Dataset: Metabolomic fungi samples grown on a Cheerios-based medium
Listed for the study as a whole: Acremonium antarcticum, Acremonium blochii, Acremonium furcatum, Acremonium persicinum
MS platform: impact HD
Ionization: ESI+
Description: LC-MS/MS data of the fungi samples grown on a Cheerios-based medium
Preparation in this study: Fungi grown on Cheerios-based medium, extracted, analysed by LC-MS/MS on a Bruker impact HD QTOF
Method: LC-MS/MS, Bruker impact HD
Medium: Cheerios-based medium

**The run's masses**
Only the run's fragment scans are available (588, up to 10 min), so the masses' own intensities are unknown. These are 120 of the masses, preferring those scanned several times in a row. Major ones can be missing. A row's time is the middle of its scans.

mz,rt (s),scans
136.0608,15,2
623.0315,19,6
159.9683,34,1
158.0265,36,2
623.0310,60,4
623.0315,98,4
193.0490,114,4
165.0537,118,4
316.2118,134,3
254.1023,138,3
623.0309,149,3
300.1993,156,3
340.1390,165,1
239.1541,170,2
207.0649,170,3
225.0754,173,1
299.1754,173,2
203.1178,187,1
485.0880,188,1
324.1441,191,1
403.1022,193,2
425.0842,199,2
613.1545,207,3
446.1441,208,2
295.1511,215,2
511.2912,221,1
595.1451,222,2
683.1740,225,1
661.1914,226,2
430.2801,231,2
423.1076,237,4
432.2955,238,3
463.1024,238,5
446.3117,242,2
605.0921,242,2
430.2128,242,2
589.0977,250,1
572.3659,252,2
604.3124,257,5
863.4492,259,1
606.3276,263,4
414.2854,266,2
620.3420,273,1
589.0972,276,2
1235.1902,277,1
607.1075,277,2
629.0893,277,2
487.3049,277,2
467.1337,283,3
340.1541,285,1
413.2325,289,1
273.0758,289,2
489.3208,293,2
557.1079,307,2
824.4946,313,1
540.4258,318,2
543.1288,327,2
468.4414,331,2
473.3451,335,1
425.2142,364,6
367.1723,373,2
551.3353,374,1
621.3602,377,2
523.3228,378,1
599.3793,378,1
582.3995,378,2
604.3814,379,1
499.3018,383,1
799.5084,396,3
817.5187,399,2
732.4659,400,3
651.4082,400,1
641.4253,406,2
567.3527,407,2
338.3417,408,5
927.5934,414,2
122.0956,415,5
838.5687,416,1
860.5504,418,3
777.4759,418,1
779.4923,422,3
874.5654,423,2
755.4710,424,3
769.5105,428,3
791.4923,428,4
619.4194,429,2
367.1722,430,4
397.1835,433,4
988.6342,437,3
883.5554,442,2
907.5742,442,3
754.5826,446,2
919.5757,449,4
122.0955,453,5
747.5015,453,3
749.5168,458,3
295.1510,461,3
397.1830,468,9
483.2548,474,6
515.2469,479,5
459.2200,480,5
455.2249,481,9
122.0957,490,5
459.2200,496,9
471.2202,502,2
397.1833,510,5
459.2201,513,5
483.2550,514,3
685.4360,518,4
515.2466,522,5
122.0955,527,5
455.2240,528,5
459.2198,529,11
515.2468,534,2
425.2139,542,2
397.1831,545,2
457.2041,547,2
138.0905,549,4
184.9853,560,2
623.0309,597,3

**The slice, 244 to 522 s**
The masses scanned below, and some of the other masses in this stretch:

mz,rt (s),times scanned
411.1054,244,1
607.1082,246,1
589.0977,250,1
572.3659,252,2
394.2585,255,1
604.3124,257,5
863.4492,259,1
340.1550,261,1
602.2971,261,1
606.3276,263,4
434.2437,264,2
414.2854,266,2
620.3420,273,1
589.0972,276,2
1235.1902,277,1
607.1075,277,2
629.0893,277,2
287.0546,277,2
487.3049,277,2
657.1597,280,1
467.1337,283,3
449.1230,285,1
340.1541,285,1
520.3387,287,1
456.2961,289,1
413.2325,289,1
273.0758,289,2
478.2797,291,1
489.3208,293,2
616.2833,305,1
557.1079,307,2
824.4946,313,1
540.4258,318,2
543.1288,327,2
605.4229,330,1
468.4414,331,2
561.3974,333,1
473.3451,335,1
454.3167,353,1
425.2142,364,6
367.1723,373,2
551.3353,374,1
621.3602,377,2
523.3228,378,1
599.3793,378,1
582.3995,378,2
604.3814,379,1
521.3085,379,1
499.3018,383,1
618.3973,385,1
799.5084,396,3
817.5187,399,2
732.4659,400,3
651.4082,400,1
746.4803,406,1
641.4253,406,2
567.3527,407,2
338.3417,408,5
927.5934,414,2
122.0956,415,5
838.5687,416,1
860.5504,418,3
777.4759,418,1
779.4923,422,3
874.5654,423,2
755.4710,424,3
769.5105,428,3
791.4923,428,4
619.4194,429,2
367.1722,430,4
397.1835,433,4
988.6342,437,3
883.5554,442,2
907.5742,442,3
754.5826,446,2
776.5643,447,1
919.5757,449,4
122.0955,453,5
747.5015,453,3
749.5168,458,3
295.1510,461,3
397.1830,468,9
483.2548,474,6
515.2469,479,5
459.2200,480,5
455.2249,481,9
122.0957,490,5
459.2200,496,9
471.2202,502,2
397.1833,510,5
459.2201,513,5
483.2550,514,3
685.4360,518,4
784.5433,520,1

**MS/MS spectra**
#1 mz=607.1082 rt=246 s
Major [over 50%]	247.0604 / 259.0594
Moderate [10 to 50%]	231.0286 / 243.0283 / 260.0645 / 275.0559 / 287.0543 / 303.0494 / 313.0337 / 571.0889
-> Tentatively Xanthoepocin 130120, COC12OC1(C13OC1(OC)C(=O)c1cc4cc(C)oc(=O)c4c(O)c1C3O)C(O)c1c(cc3cc(C)oc(=O)c3c1O)C2=O or a related isomer (C30H22O14, [M+H]+). Estimated probability 0.70.
Assigned peaks: 231.0286 C12H7O5+; 243.0283 C13H7O5+; 259.0594 C14H11O5+; 287.0543 C15H11O6+; 303.0494 C15H11O7+; 313.0337 C16H9O7+

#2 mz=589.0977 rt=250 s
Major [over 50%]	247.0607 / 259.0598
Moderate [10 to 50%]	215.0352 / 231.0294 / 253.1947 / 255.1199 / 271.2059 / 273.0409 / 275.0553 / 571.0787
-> Comes out with scan 1, and together they fit one molecule, C30H22O14, as [M+H]+ there and [M+H-H2O]+ here. The ion is then C30H21O13+.

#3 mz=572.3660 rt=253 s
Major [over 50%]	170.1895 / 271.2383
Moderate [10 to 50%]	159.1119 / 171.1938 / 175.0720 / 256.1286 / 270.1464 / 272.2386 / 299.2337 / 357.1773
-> Likely formula C27H49N5O8 ([M+H]+, ion C27H50N5O8+). Estimated probability 0.96.
Assigned peaks: 159.1119 C7H15N2O2+; 170.1895 C11H24N+; 256.1286 C11H18N3O4+; 299.2337 C19H29N3+•; 357.1773 C17H27NO7+•

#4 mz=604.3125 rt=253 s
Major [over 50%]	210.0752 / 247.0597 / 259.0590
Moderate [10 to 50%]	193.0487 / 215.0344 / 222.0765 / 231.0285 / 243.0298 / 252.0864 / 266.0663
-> Unassigned.

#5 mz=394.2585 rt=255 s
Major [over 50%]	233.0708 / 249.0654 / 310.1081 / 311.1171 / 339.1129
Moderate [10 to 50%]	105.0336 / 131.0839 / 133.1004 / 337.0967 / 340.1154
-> Best ion formula, uncertain: C22H36NO5+. Some main peaks are unassigned, so the spectrum may be mixed.

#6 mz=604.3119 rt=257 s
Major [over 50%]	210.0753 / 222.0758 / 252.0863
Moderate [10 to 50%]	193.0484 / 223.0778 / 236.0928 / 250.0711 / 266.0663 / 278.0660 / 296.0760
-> Formula candidates: C27H51NNaO10S+ 0.47.

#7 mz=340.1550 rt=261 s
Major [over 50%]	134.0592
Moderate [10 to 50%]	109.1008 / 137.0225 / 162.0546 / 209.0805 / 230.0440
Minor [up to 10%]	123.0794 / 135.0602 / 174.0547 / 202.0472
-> Best ion formula, uncertain: C20H22NO4+. Estimated probability 0.53.
Assigned peaks: 109.1008 C8H13+; 123.0794 C8H11O+; 134.0592 C8H8NO+; 137.0225 C7H5O3+; 162.0546 C9H8NO2+; 174.0547 C10H8NO2+; 230.0440 C12H8NO4+

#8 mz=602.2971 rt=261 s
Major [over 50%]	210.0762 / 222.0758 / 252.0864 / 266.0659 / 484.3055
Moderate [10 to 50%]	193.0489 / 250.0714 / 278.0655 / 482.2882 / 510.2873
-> Formula candidates: C27H49NNaO10S+ 0.22.

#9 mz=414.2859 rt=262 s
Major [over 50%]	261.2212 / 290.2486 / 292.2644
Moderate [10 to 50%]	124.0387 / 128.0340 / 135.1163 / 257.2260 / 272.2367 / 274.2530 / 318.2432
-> Likely formula C22H39NO6 ([M+H]+, ion C22H40NO6+). Estimated probability 0.77.
Assigned peaks: 124.0387 C6H6NO2+; 128.0340 C5H6NO3+; 135.1163 C10H15+; 257.2260 C19H29+; 261.2212 C18H29O+; 272.2367 C19H30N+; 274.2530 C19H32N+

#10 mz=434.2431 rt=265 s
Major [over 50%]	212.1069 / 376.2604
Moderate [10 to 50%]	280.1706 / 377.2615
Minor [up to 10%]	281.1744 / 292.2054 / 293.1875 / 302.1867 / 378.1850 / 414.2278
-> Best ion formula, uncertain: C26H32N3O3+. Some main peaks are unassigned, so the spectrum may be mixed.

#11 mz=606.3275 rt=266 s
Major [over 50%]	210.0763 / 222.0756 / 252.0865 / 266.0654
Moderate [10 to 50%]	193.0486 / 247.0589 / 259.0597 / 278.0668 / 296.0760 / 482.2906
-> Best ion formula, uncertain: C32H48NO10+. This ion alone may not settle the call. Estimated probability 0.71.
Assigned peaks: 193.0486 C10H9O4+; 222.0756 C11H12NO4+; 247.0589 C13H11O5+; 252.0865 C12H14NO5+; 259.0597 C14H11O5+; 266.0654 C12H12NO6+; 296.0760 C13H14NO7+

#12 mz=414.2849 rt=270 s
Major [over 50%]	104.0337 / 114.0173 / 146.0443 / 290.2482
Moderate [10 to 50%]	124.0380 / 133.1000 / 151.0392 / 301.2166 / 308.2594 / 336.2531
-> Ion formula C22H40NO6+; adduct and structure open. Estimated probability 0.99.
Candidates, with the chance of each: 0.20 4-acetyloxy-2-amino-3,5,14-trihydroxyicos-6-enoic acid, CCCCCCC(O)CCCCCCC=CC(O)C(OC(C)=O)C(O)C(N)C(=O)O as [M+H-H2O]+; 0.05 sphingofungin C2, CCCCCCCC=CCCCCC=CC(OC(C)=O)C(O)C(O)C(N)C(=O)O as [M+H]+; 0.75 something else
Assigned peaks: 104.0337 C3H6NO3+; 114.0173 C4H4NO3+; 124.0380 C6H6NO2+; 133.1000 C10H13+; 146.0443 C5H8NO4+; 151.0392 C8H7O3+; 336.2531 C20H34NO3+ loss of C2H6O3

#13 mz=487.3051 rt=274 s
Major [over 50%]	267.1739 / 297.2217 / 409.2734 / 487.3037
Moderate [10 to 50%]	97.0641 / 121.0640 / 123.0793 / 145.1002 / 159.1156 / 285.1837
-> Likely formula C29H42O6 ([M+H]+, ion C29H43O6+). Estimated probability 0.73. Likely class: Steroids and steroid derivatives.
Assigned peaks: 97.0641 C6H9O+; 121.0640 C8H9O+; 123.0793 C8H11O+; 145.1002 C11H13+; 159.1156 C12H15+; 267.1739 C19H23O+; 285.1837 C19H25O2+; 409.2734 C27H37O3+ loss of C2H6O3; 487.3037 precursor

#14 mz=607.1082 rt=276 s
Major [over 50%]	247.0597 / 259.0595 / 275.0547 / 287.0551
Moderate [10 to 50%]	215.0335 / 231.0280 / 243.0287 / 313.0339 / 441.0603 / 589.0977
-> C30H22O14, [M+H]+: Xanthoepocin 130120 or an isomer (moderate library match). COC12OC1(C13OC1(OC)C(=O)c1cc4cc(C)oc(=O)c4c(O)c1C3O)C(O)c1c(cc3cc(C)oc(=O)c3c1O)C2=O.
Assigned peaks: 215.0335 C12H7O4+; 231.0280 C12H7O5+; 243.0287 C13H7O5+; 247.0597 C13H11O5+; 259.0595 C14H11O5+; 275.0547 C14H11O6+; 287.0551 C15H11O6+; 313.0339 C16H9O7+; 441.0603 C25H13O8+; 589.0977 C30H21O13+ loss of H2O

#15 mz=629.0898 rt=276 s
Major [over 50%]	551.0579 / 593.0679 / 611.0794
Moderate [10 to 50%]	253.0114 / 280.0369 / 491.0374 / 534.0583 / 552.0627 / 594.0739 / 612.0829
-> Comes out with scan 14, and together they fit one molecule, C30H22O14, as [M+H]+ there and [M+Na]+ here. Tentatively Xanthoepocin 130120, COC12OC1(C13OC1(OC)C(=O)c1cc4cc(C)oc(=O)c4c(O)c1C3O)C(O)c1c(cc3cc(C)oc(=O)c3c1O)C2=O or a related isomer (C30H22O14, [M+Na]+). This ion alone may not settle the call. Estimated probability 0.67.
Assigned peaks: 611.0794 C30H20NaO13+ loss of H2O

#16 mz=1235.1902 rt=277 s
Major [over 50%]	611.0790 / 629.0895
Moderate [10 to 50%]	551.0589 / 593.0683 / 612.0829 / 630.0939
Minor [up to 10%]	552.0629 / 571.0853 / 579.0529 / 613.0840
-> Elutes with scan 14, and together they fit one molecule, C30H22O14, as [M+H]+ there and [2M+Na]+ here. So this ion is probably C60H44NaO28+.

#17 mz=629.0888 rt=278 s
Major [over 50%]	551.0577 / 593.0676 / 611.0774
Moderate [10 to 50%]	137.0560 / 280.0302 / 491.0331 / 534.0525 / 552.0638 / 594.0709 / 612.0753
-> Appears at about the same time as scan 14, and together they fit one molecule, C30H22O14, as [M+H]+ there and [M+Na]+ here. Tentatively Xanthoepocin 130120, COC12OC1(C13OC1(OC)C(=O)c1cc4cc(C)oc(=O)c4c(O)c1C3O)C(O)c1c(cc3cc(C)oc(=O)c3c1O)C2=O or a related isomer (C30H22O14, [M+Na]+). Estimated probability 0.67. Likely class: Naphthopyrans. This ion alone may not settle the call.
Assigned peaks: 611.0774 C30H20NaO13+ loss of H2O

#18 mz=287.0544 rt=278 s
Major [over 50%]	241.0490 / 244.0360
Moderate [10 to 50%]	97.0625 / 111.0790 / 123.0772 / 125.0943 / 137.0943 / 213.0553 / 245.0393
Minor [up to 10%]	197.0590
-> Precursor loses CH2O2 to 241.0490.

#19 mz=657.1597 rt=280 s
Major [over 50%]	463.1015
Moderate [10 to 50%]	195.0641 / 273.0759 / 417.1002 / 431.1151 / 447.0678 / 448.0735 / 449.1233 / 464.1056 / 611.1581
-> Best ion formula, uncertain: C35H29O13+. Estimated probability 0.55.
Assigned peaks: 195.0641 C10H11O4+; 273.0759 C15H13O5+; 447.0678 C24H15O9+; 449.1233 C25H21O8+; 463.1015 C25H19O9+

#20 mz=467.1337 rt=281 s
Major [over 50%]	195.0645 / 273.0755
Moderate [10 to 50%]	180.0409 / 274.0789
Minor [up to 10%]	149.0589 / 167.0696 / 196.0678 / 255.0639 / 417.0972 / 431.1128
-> Likely formula C25H22O9 ([M+H]+, ion C25H23O9+). Estimated probability 0.88.
Assigned peaks: 180.0409 C9H8O4+•; 195.0645 C10H11O4+; 255.0639 C15H11O4+; 273.0755 C15H13O5+; 417.0972 C24H17O7+

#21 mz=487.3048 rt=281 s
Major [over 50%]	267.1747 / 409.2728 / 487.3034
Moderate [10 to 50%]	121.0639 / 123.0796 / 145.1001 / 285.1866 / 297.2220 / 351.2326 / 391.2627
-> Likely formula C29H42O6 ([M+H]+, ion C29H43O6+). Estimated probability 0.74. Likely class: Steroids and steroid derivatives.
Assigned peaks: 121.0639 C8H9O+; 123.0796 C8H11O+; 145.1001 C11H13+; 391.2627 C27H35O2+; 409.2728 C27H37O3+ loss of C2H6O3; 487.3034 precursor

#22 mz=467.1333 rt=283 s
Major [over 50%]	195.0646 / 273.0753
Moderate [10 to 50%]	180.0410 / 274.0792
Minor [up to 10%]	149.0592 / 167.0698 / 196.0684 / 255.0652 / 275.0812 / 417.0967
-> Likely formula C25H22O9 ([M+H]+, ion C25H23O9+). Estimated probability 0.88.
Assigned peaks: 180.0410 C9H8O4+•; 195.0646 C10H11O4+; 255.0652 C15H11O4+; 273.0753 C15H13O5+; 417.0967 C24H17O7+

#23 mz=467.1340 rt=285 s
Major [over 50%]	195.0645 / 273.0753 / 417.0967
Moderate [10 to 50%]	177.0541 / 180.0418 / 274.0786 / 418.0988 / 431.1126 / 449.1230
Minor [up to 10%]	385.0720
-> Likely formula C25H22O9 ([M+H]+, ion C25H23O9+). Estimated probability 0.86.
Assigned peaks: 177.0541 C10H9O3+; 180.0418 C9H8O4+•; 195.0645 C10H11O4+; 273.0753 C15H13O5+; 417.0967 C24H17O7+; 431.1126 C25H19O7+ loss of 2 H2O; 449.1230 C25H21O8+ loss of H2O

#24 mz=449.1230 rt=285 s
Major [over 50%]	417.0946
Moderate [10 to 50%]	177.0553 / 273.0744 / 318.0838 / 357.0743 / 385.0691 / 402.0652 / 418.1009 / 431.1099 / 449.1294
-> Best ion formula, uncertain: C25H21O8+. Estimated probability 0.77.
Assigned peaks: 273.0744 C15H13O5+; 357.0743 C22H13O5+ loss of C3H8O3; 385.0691 C23H13O6+; 417.0946 C24H17O7+ loss of CH4O; 431.1099 C25H19O7+ loss of H2O

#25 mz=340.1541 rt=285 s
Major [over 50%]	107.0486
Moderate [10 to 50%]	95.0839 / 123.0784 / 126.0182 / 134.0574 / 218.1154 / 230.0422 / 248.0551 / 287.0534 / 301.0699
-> Ion formula C20H22NO4+; adduct and structure open. Some main peaks are unassigned, so the spectrum may be mixed.

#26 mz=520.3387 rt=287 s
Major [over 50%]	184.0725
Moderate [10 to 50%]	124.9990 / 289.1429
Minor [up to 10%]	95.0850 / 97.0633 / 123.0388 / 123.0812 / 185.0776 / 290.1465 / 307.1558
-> Tentatively the lipid LPC 18:2 (C26H50NO7P, [M+H]+). Estimated probability 0.58.
Assigned peaks: 95.0850 C7H11+; 124.9990 C2H6O4P+; 184.0725 C5H15NO4P+

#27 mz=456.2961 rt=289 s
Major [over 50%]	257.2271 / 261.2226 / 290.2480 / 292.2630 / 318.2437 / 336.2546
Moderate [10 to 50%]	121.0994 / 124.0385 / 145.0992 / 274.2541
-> Best ion formula, uncertain: C24H42NO7+.

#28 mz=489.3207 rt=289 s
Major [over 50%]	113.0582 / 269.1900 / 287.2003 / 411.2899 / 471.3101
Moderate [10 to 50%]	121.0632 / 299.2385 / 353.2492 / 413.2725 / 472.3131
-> Precursor loses H2O to 471.3101.

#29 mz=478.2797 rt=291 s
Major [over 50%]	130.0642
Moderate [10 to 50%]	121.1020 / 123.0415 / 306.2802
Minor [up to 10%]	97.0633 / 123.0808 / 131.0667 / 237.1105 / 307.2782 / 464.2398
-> Best ion formula, uncertain: C24H41NNaO7+. This ion alone may not settle the call. Estimated probability 0.51.
Assigned peaks: 123.0808 C8H11O+; 130.0642 C9H8N+; 237.1105 C13H17O4+

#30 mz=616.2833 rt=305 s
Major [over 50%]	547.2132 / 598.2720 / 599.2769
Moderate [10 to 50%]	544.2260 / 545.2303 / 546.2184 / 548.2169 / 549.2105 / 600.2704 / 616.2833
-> Precursor loses H2O to 598.2720. Formula candidates: C43H38NO3+ 0.23.

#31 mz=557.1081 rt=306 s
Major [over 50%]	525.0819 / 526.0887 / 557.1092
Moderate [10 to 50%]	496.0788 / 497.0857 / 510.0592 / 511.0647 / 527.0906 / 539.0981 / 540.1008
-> Precursor loses CH4O to 525.0819, C2H6O to 511.0647, C2H4O2 to 497.0857.

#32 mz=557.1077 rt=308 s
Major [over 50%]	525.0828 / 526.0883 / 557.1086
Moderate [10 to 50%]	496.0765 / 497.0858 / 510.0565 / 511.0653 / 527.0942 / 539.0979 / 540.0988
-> Best ion formula, uncertain: C30H21O11+. Estimated probability 0.85.
Assigned peaks: 496.0765 C28H16O9+•; 497.0858 C28H17O9+ loss of C2H4O2; 511.0653 C28H15O10+ loss of C2H6O; 526.0883 C29H18O10+•; 557.1086 precursor

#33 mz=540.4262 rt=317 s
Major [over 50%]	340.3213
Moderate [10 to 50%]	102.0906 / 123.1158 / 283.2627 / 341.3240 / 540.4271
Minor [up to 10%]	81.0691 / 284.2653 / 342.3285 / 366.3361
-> Likely formula C31H57NO6 ([M+H]+, ion C31H58NO6+).

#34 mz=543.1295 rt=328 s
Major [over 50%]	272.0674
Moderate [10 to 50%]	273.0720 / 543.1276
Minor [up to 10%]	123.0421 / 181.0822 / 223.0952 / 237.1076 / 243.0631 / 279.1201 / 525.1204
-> Possibly a dimer of the ion at 272.0674.

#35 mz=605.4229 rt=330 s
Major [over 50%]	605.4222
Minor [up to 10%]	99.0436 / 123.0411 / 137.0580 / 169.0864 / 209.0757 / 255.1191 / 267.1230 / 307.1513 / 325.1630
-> By mass alone: 99.0436 C5H7O2+.

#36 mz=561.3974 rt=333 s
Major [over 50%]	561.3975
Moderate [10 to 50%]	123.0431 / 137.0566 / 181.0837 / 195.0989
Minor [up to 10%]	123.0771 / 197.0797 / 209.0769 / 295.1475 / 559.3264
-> No annotation.

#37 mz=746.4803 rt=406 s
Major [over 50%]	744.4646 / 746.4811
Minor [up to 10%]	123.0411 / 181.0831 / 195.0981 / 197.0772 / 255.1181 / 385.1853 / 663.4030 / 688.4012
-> Formula candidates: C40H69NNaO10+ 0.10.

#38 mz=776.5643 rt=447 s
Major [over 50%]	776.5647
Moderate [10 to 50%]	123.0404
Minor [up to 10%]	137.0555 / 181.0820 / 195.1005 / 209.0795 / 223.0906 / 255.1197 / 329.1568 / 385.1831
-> Likely the lipid HexCer 37:3;O3 (C43H79NO9, [M+Na]+). This ion alone may not settle the call. Estimated probability 0.84.
Assigned peaks: 181.0820 C8H14NaO3+; 195.1005 C11H15O3+; 255.1197 C11H20NaO5+; 776.5647 precursor

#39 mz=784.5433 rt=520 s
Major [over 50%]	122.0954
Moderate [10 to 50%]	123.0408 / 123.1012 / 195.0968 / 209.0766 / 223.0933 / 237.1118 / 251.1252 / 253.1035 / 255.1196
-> By mass alone: 122.0954 C8H12N+.

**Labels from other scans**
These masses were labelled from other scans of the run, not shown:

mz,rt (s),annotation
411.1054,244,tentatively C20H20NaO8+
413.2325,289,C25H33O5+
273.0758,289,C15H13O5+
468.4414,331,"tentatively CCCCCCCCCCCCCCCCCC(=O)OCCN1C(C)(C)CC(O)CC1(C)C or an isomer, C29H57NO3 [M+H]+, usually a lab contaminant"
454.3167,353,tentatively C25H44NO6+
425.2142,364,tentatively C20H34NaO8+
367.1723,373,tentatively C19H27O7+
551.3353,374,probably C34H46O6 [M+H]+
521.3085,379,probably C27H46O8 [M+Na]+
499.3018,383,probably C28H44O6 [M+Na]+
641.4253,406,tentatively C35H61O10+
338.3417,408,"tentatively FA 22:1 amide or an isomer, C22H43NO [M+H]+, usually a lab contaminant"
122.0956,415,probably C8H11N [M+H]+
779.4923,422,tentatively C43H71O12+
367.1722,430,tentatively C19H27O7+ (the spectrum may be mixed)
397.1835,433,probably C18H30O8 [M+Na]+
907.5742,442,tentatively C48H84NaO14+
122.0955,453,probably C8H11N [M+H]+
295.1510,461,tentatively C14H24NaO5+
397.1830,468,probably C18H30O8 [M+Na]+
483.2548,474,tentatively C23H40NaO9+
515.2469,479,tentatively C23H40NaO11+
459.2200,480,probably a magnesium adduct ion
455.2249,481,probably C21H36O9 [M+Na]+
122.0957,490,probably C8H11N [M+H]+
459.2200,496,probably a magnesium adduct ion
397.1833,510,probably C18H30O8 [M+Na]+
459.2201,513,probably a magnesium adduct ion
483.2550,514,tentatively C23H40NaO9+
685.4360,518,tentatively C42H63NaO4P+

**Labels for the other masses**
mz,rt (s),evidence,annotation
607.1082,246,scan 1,"tentatively Xanthoepocin 130120 or an isomer, C30H22O14 [M+H]+"
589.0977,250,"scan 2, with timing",probably [M+H-H2O]+ of the molecule that gives 607.1082 (tentatively Xanthoepocin 130120 or an isomer)
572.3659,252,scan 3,probably C27H49N5O8 [M+H]+
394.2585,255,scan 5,tentatively C22H36NO5+ (the spectrum may be mixed)
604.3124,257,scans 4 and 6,unassigned
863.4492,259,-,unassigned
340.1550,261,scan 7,tentatively C20H22NO4+
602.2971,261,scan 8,unassigned
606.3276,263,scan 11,tentatively C32H48NO10+
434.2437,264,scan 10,tentatively C26H32N3O3+ (the spectrum may be mixed)
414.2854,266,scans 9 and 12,probably C22H39NO6 [M+H]+
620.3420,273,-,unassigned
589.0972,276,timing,probably [M+H-H2O]+ of the molecule that gives 607.1075 (tentatively Xanthoepocin 130120 or an isomer)
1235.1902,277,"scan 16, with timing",probably [2M+Na]+ of the molecule that gives 607.1075 (tentatively Xanthoepocin 130120 or an isomer)
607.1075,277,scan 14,"tentatively Xanthoepocin 130120 or an isomer, C30H22O14 [M+H]+"
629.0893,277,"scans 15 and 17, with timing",probably [M+Na]+ of the molecule that gives 607.1075 (tentatively Xanthoepocin 130120 or an isomer)
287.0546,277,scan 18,unassigned
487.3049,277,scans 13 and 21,probably C29H42O6 [M+H]+
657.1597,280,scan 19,tentatively C35H29O13+
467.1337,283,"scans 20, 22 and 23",probably C25H22O9 [M+H]+
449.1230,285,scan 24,tentatively C25H21O8+
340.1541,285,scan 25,probably C20H22NO4+ (the spectrum may be mixed)
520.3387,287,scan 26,"tentatively LPC 18:2, C26H50NO7P [M+H]+"
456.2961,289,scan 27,tentatively C24H42NO7+
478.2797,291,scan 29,tentatively C24H41NNaO7+
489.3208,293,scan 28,unassigned
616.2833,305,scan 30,unassigned
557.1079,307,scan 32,tentatively C30H21O11+
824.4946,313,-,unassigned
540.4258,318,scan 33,probably C31H57NO6 [M+H]+
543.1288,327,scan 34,unassigned
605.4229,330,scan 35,unassigned
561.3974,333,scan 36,unassigned
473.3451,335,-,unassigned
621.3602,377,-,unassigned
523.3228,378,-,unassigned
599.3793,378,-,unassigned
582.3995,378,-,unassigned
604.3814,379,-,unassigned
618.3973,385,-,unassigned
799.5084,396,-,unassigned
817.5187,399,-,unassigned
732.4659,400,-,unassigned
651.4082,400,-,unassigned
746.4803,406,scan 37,unassigned
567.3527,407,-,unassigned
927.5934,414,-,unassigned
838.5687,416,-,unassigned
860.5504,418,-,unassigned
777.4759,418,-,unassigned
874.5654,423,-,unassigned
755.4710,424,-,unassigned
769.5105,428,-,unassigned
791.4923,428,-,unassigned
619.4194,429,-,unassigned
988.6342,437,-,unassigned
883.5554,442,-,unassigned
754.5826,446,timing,probably [M+H]+ of the molecule that gives 776.5643 (likely HexCer 37:3;O3)
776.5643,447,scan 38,"likely HexCer 37:3;O3, C43H79NO9 [M+Na]+"
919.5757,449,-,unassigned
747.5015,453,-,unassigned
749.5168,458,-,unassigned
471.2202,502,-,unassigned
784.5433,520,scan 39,unassigned

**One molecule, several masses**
- At 246 s, 2 masses probably come from one molecule, tentatively Xanthoepocin 130120 or an isomer (C30H22O14): 607.1082 [M+H]+ and 589.0977 [M+H-H2O]+.
- At 277 s, 4 masses probably come from one molecule, tentatively Xanthoepocin 130120 or an isomer (C30H22O14): 607.1075 [M+H]+, 629.0893 [M+Na]+, 589.0972 [M+H-H2O]+ and 1235.1902 [2M+Na]+.
- At 447 s, 2 masses probably come from one molecule, likely HexCer 37:3;O3 (C43H79NO9): 776.5643 [M+Na]+ and 754.5826 [M+H]+.